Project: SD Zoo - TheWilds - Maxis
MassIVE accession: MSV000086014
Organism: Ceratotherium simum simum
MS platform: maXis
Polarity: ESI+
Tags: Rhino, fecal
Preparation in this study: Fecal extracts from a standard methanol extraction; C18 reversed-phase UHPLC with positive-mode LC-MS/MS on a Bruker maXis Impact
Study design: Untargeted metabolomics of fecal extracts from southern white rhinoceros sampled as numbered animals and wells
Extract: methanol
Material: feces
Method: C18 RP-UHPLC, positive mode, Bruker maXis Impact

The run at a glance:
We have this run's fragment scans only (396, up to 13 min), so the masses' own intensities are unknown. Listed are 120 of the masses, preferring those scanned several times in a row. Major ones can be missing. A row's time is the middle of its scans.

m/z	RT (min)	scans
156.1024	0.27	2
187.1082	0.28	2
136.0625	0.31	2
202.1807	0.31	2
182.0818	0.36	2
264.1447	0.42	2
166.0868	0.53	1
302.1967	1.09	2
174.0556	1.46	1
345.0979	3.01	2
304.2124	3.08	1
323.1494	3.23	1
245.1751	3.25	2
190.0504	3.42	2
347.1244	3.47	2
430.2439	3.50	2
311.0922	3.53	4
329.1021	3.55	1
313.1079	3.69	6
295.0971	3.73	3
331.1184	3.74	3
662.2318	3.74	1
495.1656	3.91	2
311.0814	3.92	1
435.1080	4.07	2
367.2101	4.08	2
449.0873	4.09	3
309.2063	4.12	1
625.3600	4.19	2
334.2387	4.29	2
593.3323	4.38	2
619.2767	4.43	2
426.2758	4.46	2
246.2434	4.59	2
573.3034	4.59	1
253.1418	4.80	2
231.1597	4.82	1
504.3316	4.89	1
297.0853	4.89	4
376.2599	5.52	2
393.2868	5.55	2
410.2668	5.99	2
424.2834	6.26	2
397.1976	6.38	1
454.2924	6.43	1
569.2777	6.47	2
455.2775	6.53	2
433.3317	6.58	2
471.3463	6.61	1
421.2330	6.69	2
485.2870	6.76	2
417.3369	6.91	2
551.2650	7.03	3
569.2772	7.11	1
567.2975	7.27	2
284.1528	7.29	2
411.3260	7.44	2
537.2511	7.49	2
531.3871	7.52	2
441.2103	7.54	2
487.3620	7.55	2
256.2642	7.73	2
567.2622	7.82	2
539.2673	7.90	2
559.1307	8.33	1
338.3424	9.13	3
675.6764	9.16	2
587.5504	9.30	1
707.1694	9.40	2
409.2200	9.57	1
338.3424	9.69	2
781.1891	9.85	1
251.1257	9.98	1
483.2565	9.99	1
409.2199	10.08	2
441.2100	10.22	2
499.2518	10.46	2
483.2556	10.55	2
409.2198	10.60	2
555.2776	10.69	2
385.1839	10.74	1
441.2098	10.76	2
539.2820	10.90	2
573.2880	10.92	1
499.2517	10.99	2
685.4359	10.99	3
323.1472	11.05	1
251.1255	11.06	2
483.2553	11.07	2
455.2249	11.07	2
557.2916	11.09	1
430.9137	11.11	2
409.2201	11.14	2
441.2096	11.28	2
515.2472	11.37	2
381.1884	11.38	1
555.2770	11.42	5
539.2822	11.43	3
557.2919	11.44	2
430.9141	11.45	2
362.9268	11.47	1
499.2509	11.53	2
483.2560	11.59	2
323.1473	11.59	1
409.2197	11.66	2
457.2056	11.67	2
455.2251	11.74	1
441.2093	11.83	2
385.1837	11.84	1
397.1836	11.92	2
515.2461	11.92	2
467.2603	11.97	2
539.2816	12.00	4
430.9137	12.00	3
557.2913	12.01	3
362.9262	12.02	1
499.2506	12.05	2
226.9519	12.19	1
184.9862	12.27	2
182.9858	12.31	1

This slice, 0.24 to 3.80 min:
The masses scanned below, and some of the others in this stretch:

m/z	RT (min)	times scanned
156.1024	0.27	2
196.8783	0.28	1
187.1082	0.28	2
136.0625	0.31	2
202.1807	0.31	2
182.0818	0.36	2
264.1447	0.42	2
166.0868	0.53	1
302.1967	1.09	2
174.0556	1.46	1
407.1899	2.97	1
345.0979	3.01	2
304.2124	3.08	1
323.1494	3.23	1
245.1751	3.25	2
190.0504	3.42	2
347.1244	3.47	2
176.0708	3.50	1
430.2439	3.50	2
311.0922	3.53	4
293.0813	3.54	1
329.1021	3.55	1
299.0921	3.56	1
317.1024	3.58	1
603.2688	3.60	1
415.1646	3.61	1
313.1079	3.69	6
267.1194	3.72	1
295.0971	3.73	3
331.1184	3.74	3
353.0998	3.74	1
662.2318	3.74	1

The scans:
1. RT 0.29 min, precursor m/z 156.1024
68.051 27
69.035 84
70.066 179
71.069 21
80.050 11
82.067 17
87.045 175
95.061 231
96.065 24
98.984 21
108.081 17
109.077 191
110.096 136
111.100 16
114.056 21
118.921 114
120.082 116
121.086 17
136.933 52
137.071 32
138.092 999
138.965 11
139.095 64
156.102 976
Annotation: Ion C8H14NO2+, likely [M+H]+ of C8H13NO2; structure open. Estimated probability 0.99.
Candidates for C8H13NO2 [M+H]+, with the chance of each: Laburninic acid, O=C(O)C1CCN2CCCC12 (0.32) | other (0.68)
Peak assignments: 69.035 = C4H5O+ (loss of C4H9NO) | 70.066 = C4H8N+ (loss of C4H6O2) | 87.045 = C4H7O2+ (loss of C4H7N) | 110.096 = C7H12N+ (loss of CH2O2) | 120.082 = C8H10N+ (loss of 2 H2O) | 138.092 = C8H12NO+ (loss of H2O) | 156.102 = precursor

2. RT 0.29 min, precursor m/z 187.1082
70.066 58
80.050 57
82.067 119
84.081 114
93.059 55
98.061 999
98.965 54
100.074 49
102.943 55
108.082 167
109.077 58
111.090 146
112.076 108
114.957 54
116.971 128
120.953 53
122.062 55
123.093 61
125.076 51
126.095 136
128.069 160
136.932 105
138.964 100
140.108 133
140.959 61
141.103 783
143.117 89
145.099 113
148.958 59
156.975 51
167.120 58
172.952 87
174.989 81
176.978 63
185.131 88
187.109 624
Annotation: Ion formula C8H15N2O3+; adduct and structure open. Estimated probability 0.98.
Peak assignments: 70.066 = C4H8N+ | 80.050 = C5H6N+ | 82.067 = C5H8N+ | 84.081 = C5H10N+ | 98.061 = C5H8NO+ (loss of C3H7NO2) | 108.082 = C7H10N+ (loss of CH5NO3) | 109.077 = C6H9N2+ (loss of C2H6O3) | 112.076 = C6H10NO+ (loss of C2H5NO2) | 122.062 = C7H8NO+ | 123.093 = C7H11N2+ (loss of CH2O2 + H2O) | 141.103 = C7H13N2O+ (loss of CH2O2) | 145.099 = C6H13N2O2+ (loss of C2H2O) | 187.109 = precursor

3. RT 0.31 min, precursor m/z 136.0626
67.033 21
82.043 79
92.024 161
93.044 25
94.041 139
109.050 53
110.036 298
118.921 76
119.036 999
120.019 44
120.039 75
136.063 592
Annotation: Tentative: Adenine (C5H5N5, [M+H]+), n1cnc(N)c2nc[nH]c12, or a close isomer. (Organoheterocyclic compounds > Imidazopyrimidines).
Peak assignments: 92.024 = C4H2N3+ (loss of CH4N2) | 94.041 = C4H4N3+ (loss of CH2N2) | 109.050 = C4H5N4+ (loss of HCN) | 119.036 = C5H3N4+ (loss of NH3) | 136.063 = precursor

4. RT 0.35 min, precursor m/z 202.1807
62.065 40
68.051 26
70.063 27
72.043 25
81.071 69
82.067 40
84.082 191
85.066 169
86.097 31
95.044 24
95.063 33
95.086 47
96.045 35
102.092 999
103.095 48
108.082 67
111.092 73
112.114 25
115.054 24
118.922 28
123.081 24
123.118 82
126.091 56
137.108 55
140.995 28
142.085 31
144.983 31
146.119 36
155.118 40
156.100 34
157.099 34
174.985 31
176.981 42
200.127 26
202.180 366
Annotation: Level 3: C11H23NO2 | [M+H]+ | 4-Hydroxy-1-(2-hydroxyethyl)-2,2,6,6-tetramethylpiperidine or isomer | CC1(C)CC(O)CC(C)(C)N1CCO.
Peak assignments: 81.071 = C6H9+ | 84.082 = C5H10N+ | 85.066 = C5H9O+ | 102.092 = C5H12NO+ | 123.118 = C9H15+ | 146.119 = C7H16NO2+ (loss of C4H8) | 202.180 = precursor

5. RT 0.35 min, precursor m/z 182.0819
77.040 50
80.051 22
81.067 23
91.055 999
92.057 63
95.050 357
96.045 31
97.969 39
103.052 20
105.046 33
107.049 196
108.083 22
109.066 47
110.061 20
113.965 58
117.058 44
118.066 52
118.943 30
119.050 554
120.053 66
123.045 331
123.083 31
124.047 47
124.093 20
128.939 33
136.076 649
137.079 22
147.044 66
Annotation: C9H11NO3, seen as [M+H]+. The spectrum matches Tyrosine, c1cc(CC(N)C(=O)O)ccc1O (MSI level 2). The isomer 3-Hydroxyphenylalanine (NC(Cc1cccc(O)c1)C(=O)O) fits about as well. Class: Organic acids and derivatives / Carboxylic acids and derivatives.
Peak assignments: 77.040 = C6H5+ | 91.055 = C7H7+ (loss of C2H5NO3) | 95.050 = C6H7O+ (loss of C3H5NO2) | 107.049 = C7H7O+ (loss of C2H5NO2) | 108.083 = C7H10N+ (loss of C2H2O3) | 109.066 = C7H9O+ (loss of C2H3NO2) | 119.050 = C8H7O+ (loss of CH5NO2) | 136.076 = C8H10NO+ (loss of CH2O2) | 147.044 = C9H7O2+ (loss of H2O + NH3)

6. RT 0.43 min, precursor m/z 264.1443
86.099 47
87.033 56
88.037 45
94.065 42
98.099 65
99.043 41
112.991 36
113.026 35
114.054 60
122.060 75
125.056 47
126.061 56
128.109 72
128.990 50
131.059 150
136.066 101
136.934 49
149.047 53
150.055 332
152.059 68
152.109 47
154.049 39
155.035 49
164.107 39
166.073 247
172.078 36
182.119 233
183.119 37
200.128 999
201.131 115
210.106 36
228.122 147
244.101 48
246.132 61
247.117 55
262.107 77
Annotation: Ion C11H22NO6+, likely [M+H]+ of C11H21NO6; structure open. Estimated probability 0.95. Likely class: Carboxylic acids and derivatives.
Candidates for C11H21NO6 [M+H]+, with the chance of each: CC(C)CC(NCC(=O)C(O)C(O)CO)C(=O)O (0.12) | CC(C)CC(NCC1(O)OCC(O)C1O)C(=O)O (in silico) (0.11) | other (0.77)
Peak assignments: 86.099 = C5H12N+ | 94.065 = C6H8N+ | 98.099 = C6H12N+ | 99.043 = C5H7O2+ | 114.054 = C5H8NO2+ | 122.060 = C7H8NO+ | 128.109 = C7H14NO+ | 149.047 = C5H9O5+ | 150.055 = C8H8NO2+ | 152.109 = C9H14NO+ | 166.073 = C5H12NO5+ (loss of C6H10O) | 182.119 = C10H16NO2+ | 200.128 = C10H18NO3+ (loss of CH2O2 + H2O) | 228.122 = C11H18NO4+ (loss of 2 H2O) | 247.117 = C11H19O6+ (loss of NH3)

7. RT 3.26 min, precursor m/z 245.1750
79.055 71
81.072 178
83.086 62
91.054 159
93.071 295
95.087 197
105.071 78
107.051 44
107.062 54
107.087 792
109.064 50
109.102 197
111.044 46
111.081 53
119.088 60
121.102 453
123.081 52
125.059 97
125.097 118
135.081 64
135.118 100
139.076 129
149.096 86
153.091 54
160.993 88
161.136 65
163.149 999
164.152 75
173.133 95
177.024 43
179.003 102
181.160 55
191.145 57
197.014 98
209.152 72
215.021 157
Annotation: Ion formula C13H25O4+; adduct and structure open. Estimated probability 1.00. Likely class: Prenol lipids.
Peak assignments: 79.055 = C6H7+ | 81.072 = C6H9+ | 83.086 = C6H11+ | 91.054 = C7H7+ | 93.071 = C7H9+ | 95.087 = C7H11+ | 105.071 = C8H9+ | 107.051 = C7H7O+ | 107.087 = C8H11+ | 109.064 = C7H9O+ | 109.102 = C8H13+ | 111.044 = C6H7O2+ | 111.081 = C7H11O+ | 119.088 = C9H11+ | 121.102 = C9H13+ | 123.081 = C8H11O+ | 125.059 = C7H9O2+ | 125.097 = C8H13O+ | 135.118 = C10H15+ | 149.096 = C10H13O+ | 163.149 = C12H19+ | 173.133 = C13H17+ | 181.160 = C12H21O+ (loss of CH2O2 + H2O) | 191.145 = C13H19O+ (loss of 3 H2O)

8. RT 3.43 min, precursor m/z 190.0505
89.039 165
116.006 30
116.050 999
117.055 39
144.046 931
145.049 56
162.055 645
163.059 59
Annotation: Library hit: Kynurenic acid; C10H7NO3; [M+H]+; O=C(O)c1cc(O)c2ccccc2n1. Compound class: Organoheterocyclic compounds > Quinolines and derivatives.
Peak assignments: 89.039 = C7H5+ | 116.050 = C8H6N+ (loss of C2H2O3) | 144.046 = C9H6NO+ (loss of CH2O2) | 162.055 = C9H8NO2+ (loss of CO)

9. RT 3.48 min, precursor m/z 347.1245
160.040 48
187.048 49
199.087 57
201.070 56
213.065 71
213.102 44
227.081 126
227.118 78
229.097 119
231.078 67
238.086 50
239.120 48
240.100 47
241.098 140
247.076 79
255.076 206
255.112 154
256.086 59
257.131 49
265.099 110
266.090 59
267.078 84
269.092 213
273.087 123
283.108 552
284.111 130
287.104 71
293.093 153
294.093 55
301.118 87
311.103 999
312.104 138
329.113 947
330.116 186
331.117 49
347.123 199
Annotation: Ion C17H19N2O6+, likely [M+H]+ of C17H18N2O6; structure open. Estimated probability 0.94.
Peak assignments: 160.040 = C9H6NO2+ | 199.087 = C12H11N2O+ | 201.070 = C16H9+ | 213.065 = C12H9N2O2+ | 213.102 = C13H13N2O+ | 227.081 = C13H11N2O2+ | 227.118 = C14H15N2O+ | 229.097 = C13H13N2O2+ | 231.078 = C12H11N2O3+ | 238.086 = C15H12NO2+ | 239.120 = C15H15N2O+ | 241.098 = C14H13N2O2+ | 247.076 = C12H11N2O4+ | 255.076 = C14H11N2O3+ (loss of C3H8O3) | 257.131 = C15H17N2O2+ (loss of C2H2O4) | 265.099 = C16H13N2O2+ | 267.078 = C15H11N2O3+ | 269.092 = C15H13N2O3+ (loss of C2H6O3) | 273.087 = C14H13N2O4+ (loss of C3H6O2) | 283.108 = C16H15N2O3+ (loss of CH2O2 + H2O) | 287.104 = C15H15N2O4+ (loss of C2H4O2) | 293.093 = C17H13N2O3+ (loss of 3 H2O) | 301.118 = C16H17N2O4+ (loss of CH2O2) | 311.103 = C17H15N2O4+ (loss of 2 H2O) | 329.113 = C17H17N2O5+ (loss of H2O) | 347.123 = precursor

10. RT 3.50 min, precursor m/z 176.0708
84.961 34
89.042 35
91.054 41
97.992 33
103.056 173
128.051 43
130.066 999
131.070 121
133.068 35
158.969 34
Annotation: [M+H]+ of C10H9NO2, probably Indole-3-acetic acid, O=C(O)Cc1c[nH]c2ccccc12. Estimated probability 0.70. Likely class: Indoles and derivatives.
Candidates for C10H9NO2 [M+H]+, with the chance of each: Indole-3-acetic acid, O=C(O)Cc1c[nH]c2ccccc12 (0.70) | other (0.30)
Peak assignments: 91.054 = C7H7+ (loss of C3H3NO2) | 103.056 = C8H7+ (loss of C2H3NO2) | 128.051 = C9H6N+ (loss of CH4O2) | 130.066 = C9H8N+ indolylmethyl (quinolinium)

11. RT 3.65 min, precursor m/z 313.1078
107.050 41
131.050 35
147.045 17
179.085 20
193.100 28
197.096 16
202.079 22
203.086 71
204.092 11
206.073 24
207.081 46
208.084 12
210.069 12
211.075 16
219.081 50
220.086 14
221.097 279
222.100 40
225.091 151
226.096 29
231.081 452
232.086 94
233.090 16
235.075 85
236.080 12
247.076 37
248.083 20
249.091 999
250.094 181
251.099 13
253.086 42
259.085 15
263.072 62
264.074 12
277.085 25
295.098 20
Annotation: Ion C18H17O5+, likely [M+H]+ of C18H16O5; structure open. Estimated probability 0.97.
Peak assignments: 107.050 = C7H7O+ | 203.086 = C16H11+ | 207.081 = C15H11O+ | 219.081 = C16H11O+ (loss of C2H6O4) | 221.097 = C16H13O+ (loss of C2H4O4) | 225.091 = C15H13O2+ (loss of C3H4O3) | 231.081 = C17H11O+ | 235.075 = C16H11O2+ (loss of C2H6O3) | 249.091 = C17H13O2+ (loss of CH2O2 + H2O) | 253.086 = C16H13O3+ (loss of C2H4O2) | 263.072 = C17H11O3+

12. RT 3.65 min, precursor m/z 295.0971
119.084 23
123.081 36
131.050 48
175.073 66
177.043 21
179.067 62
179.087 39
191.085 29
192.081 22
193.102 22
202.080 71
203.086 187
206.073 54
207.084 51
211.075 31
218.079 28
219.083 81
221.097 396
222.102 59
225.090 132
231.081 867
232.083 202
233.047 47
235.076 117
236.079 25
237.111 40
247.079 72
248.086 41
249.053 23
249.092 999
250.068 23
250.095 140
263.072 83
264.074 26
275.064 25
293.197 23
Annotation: Appears at about the same time as scan 11, and together they fit one molecule, C18H16O5, as [M+H]+ there and [M+H-H2O]+ here. The ion is then C18H15O4+.
Peak assignments: 131.050 = C9H7O+ | 203.086 = C16H11+ (loss of C2H4O4) | 207.084 = C15H11O+ (loss of C3H4O3) | 219.083 = C16H11O+ (loss of C2H4O3) | 221.097 = C16H13O+ (loss of C2H2O3) | 225.090 = C15H13O2+ (loss of C3H2O2) | 231.081 = C17H11O+ (loss of CH2O2 + H2O) | 235.076 = C16H11O2+ (loss of C2H4O2) | 247.079 = C17H11O2+ (loss of CH4O2) | 249.092 = C17H13O2+ (loss of CH2O2) | 263.072 = C17H11O3+ (loss of CH4O)

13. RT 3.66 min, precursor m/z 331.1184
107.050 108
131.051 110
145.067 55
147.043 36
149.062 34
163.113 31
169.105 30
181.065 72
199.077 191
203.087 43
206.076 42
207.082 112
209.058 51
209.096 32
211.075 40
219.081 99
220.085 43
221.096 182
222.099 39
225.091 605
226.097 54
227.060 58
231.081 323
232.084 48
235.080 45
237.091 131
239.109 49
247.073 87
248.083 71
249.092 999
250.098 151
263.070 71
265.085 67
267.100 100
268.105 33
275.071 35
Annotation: Ion C18H19O6+, likely [M+H]+ of C18H18O6; structure open. Estimated probability 0.95.
Peak assignments: 107.050 = C7H7O+ | 131.051 = C9H7O+ | 145.067 = C10H9O+ | 181.065 = C13H9O+ | 199.077 = C13H11O2+ | 203.087 = C16H11+ | 207.082 = C15H11O+ | 211.075 = C14H11O2+ | 219.081 = C16H11O+ | 221.096 = C16H13O+ | 225.091 = C15H13O2+ | 231.081 = C17H11O+ | 237.091 = C16H13O2+ (loss of C2H6O4) | 239.109 = C16H15O2+ (loss of C2H4O4) | 249.092 = C17H13O2+ | 263.070 = C17H11O3+ | 265.085 = C17H13O3+ | 267.100 = C17H15O3+ (loss of CH2O2 + H2O)

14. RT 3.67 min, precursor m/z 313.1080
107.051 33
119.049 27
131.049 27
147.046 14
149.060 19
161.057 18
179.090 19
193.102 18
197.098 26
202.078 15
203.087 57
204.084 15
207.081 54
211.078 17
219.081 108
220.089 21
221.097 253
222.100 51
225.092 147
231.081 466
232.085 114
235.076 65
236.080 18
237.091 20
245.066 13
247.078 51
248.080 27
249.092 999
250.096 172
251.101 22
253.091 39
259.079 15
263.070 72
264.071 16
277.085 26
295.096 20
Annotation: Elutes with scan 13, and together they fit one molecule, C18H18O6, as [M+H]+ there and [M+H-H2O]+ here. The ion is then C18H17O5+.
Peak assignments: 203.087 = C16H11+ | 207.081 = C15H11O+ | 219.081 = C16H11O+ (loss of C2H6O4) | 221.097 = C16H13O+ (loss of C2H4O4) | 225.092 = C15H13O2+ (loss of C3H4O3) | 231.081 = C17H11O+ | 235.076 = C16H11O2+ (loss of C2H6O3) | 247.078 = C17H11O2+ | 249.092 = C17H13O2+ (loss of CH2O2 + H2O) | 263.070 = C17H11O3+

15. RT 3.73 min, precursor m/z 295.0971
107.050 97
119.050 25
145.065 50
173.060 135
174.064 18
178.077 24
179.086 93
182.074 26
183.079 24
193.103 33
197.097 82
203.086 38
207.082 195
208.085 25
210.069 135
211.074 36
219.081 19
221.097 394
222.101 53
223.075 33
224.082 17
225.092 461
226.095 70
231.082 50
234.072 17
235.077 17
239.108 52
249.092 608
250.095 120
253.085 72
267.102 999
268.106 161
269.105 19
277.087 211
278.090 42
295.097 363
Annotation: Comes out with scan 11, and the two masses fit one molecule, C18H16O5, as [M+H]+ there and [M+H-H2O]+ here. That would make the ion C18H15O4+.
Peak assignments: 107.050 = C7H7O+ | 145.065 = C10H9O+ | 173.060 = C11H9O2+ | 179.086 = C14H11+ | 197.097 = C14H13O+ (loss of C4H2O3) | 207.082 = C15H11O+ (loss of C3H4O3) | 221.097 = C16H13O+ (loss of C2H2O3) | 225.092 = C15H13O2+ (loss of C3H2O2) | 231.082 = C17H11O+ (loss of CH2O2 + H2O) | 239.108 = C16H15O2+ (loss of C2O2) | 249.092 = C17H13O2+ (loss of CH2O2) | 253.085 = C16H13O3+ (loss of C2H2O) | 267.102 = C17H15O3+ (loss of CO) | 277.087 = C18H13O3+ (loss of H2O) | 295.097 = precursor

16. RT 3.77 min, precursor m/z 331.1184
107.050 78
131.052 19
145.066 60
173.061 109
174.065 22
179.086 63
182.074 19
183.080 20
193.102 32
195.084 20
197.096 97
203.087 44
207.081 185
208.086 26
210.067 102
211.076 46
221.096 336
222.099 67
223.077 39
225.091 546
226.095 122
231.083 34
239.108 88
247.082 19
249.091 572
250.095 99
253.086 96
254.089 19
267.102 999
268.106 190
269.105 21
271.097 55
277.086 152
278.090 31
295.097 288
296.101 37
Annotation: Ion C18H19O6+, likely [M+H]+ of C18H18O6; structure open. Estimated probability 1.00.
Peak assignments: 107.050 = C7H7O+ | 145.066 = C10H9O+ | 173.061 = C11H9O2+ | 179.086 = C14H11+ | 197.096 = C14H13O+ | 203.087 = C16H11+ | 207.081 = C15H11O+ | 211.076 = C14H11O2+ | 221.096 = C16H13O+ | 225.091 = C15H13O2+ | 239.108 = C16H15O2+ (loss of C2H4O4) | 249.091 = C17H13O2+ | 253.086 = C16H13O3+ (loss of C2H6O3) | 267.102 = C17H15O3+ (loss of CH2O2 + H2O) | 271.097 = C16H15O4+ (loss of C2H4O2) | 277.086 = C18H13O3+ (loss of 3 H2O) | 295.097 = C18H15O4+ (loss of 2 H2O)

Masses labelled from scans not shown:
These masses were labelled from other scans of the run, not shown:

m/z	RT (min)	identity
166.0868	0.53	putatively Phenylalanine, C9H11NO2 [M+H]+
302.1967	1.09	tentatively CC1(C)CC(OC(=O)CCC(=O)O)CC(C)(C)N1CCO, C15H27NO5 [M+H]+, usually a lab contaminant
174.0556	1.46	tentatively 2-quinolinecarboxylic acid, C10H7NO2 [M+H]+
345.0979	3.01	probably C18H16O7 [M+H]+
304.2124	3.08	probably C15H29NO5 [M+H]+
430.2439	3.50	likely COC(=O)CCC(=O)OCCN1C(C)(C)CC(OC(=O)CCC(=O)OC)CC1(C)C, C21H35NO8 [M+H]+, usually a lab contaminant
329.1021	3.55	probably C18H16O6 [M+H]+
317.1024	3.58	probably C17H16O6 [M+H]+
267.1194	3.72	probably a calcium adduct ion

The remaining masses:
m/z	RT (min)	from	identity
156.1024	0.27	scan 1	probably C8H13NO2 [M+H]+
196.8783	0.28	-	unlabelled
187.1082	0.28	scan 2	C8H15N2O3+
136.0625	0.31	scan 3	tentatively Adenine or an isomer, C5H5N5 [M+H]+
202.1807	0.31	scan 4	tentatively 4-Hydroxy-1-(2-hydroxyethyl)-2,2,6,6-tetramethylpiperidine or an isomer, C11H23NO2 [M+H]+, usually a lab contaminant
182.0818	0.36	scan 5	putatively Tyrosine or an isomer, C9H11NO3 [M+H]+
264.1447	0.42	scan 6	probably C11H21NO6 [M+H]+
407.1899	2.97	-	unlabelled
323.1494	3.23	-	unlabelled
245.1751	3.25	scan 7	C13H25O4+
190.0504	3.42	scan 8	putatively Kynurenic acid, C10H7NO3 [M+H]+
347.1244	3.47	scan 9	probably C17H18N2O6 [M+H]+
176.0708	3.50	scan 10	likely Indole-3-acetic acid, C10H9NO2 [M+H]+
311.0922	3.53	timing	probably [M+H-H2O]+ of the molecule that gives 329.1021 (C18H16O6)
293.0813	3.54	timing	probably [M+H-2H2O]+ of the molecule that gives 329.1021 (C18H16O6)
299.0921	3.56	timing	probably [M+H-H2O]+ of the molecule that gives 317.1024 (C17H16O6)
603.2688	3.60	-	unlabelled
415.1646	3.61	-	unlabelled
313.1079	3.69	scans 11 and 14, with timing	probably [M+H-H2O]+ of the molecule that gives 331.1184 (C18H18O6)
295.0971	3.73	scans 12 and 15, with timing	probably [M+H-2H2O]+ of the molecule that gives 331.1184 (C18H18O6)
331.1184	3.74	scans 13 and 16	probably C18H18O6 [M+H]+
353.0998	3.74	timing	probably [M+Na]+ of the molecule that gives 331.1184 (C18H18O6)
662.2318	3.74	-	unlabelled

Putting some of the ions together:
- At 3.55 min, 3 masses probably come from one molecule, C18H16O6: 329.1021 [M+H]+, 311.0922 [M+H-H2O]+ and 293.0813 [M+H-2H2O]+.
- At 3.58 min, 2 masses probably come from one molecule, C17H16O6: 317.1024 [M+H]+ and 299.0921 [M+H-H2O]+.
- At 3.74 min, 4 masses probably come from one molecule, C18H18O6: 331.1184 [M+H]+, 353.0998 [M+Na]+, 313.1079 [M+H-H2O]+ and 295.0971 [M+H-2H2O]+.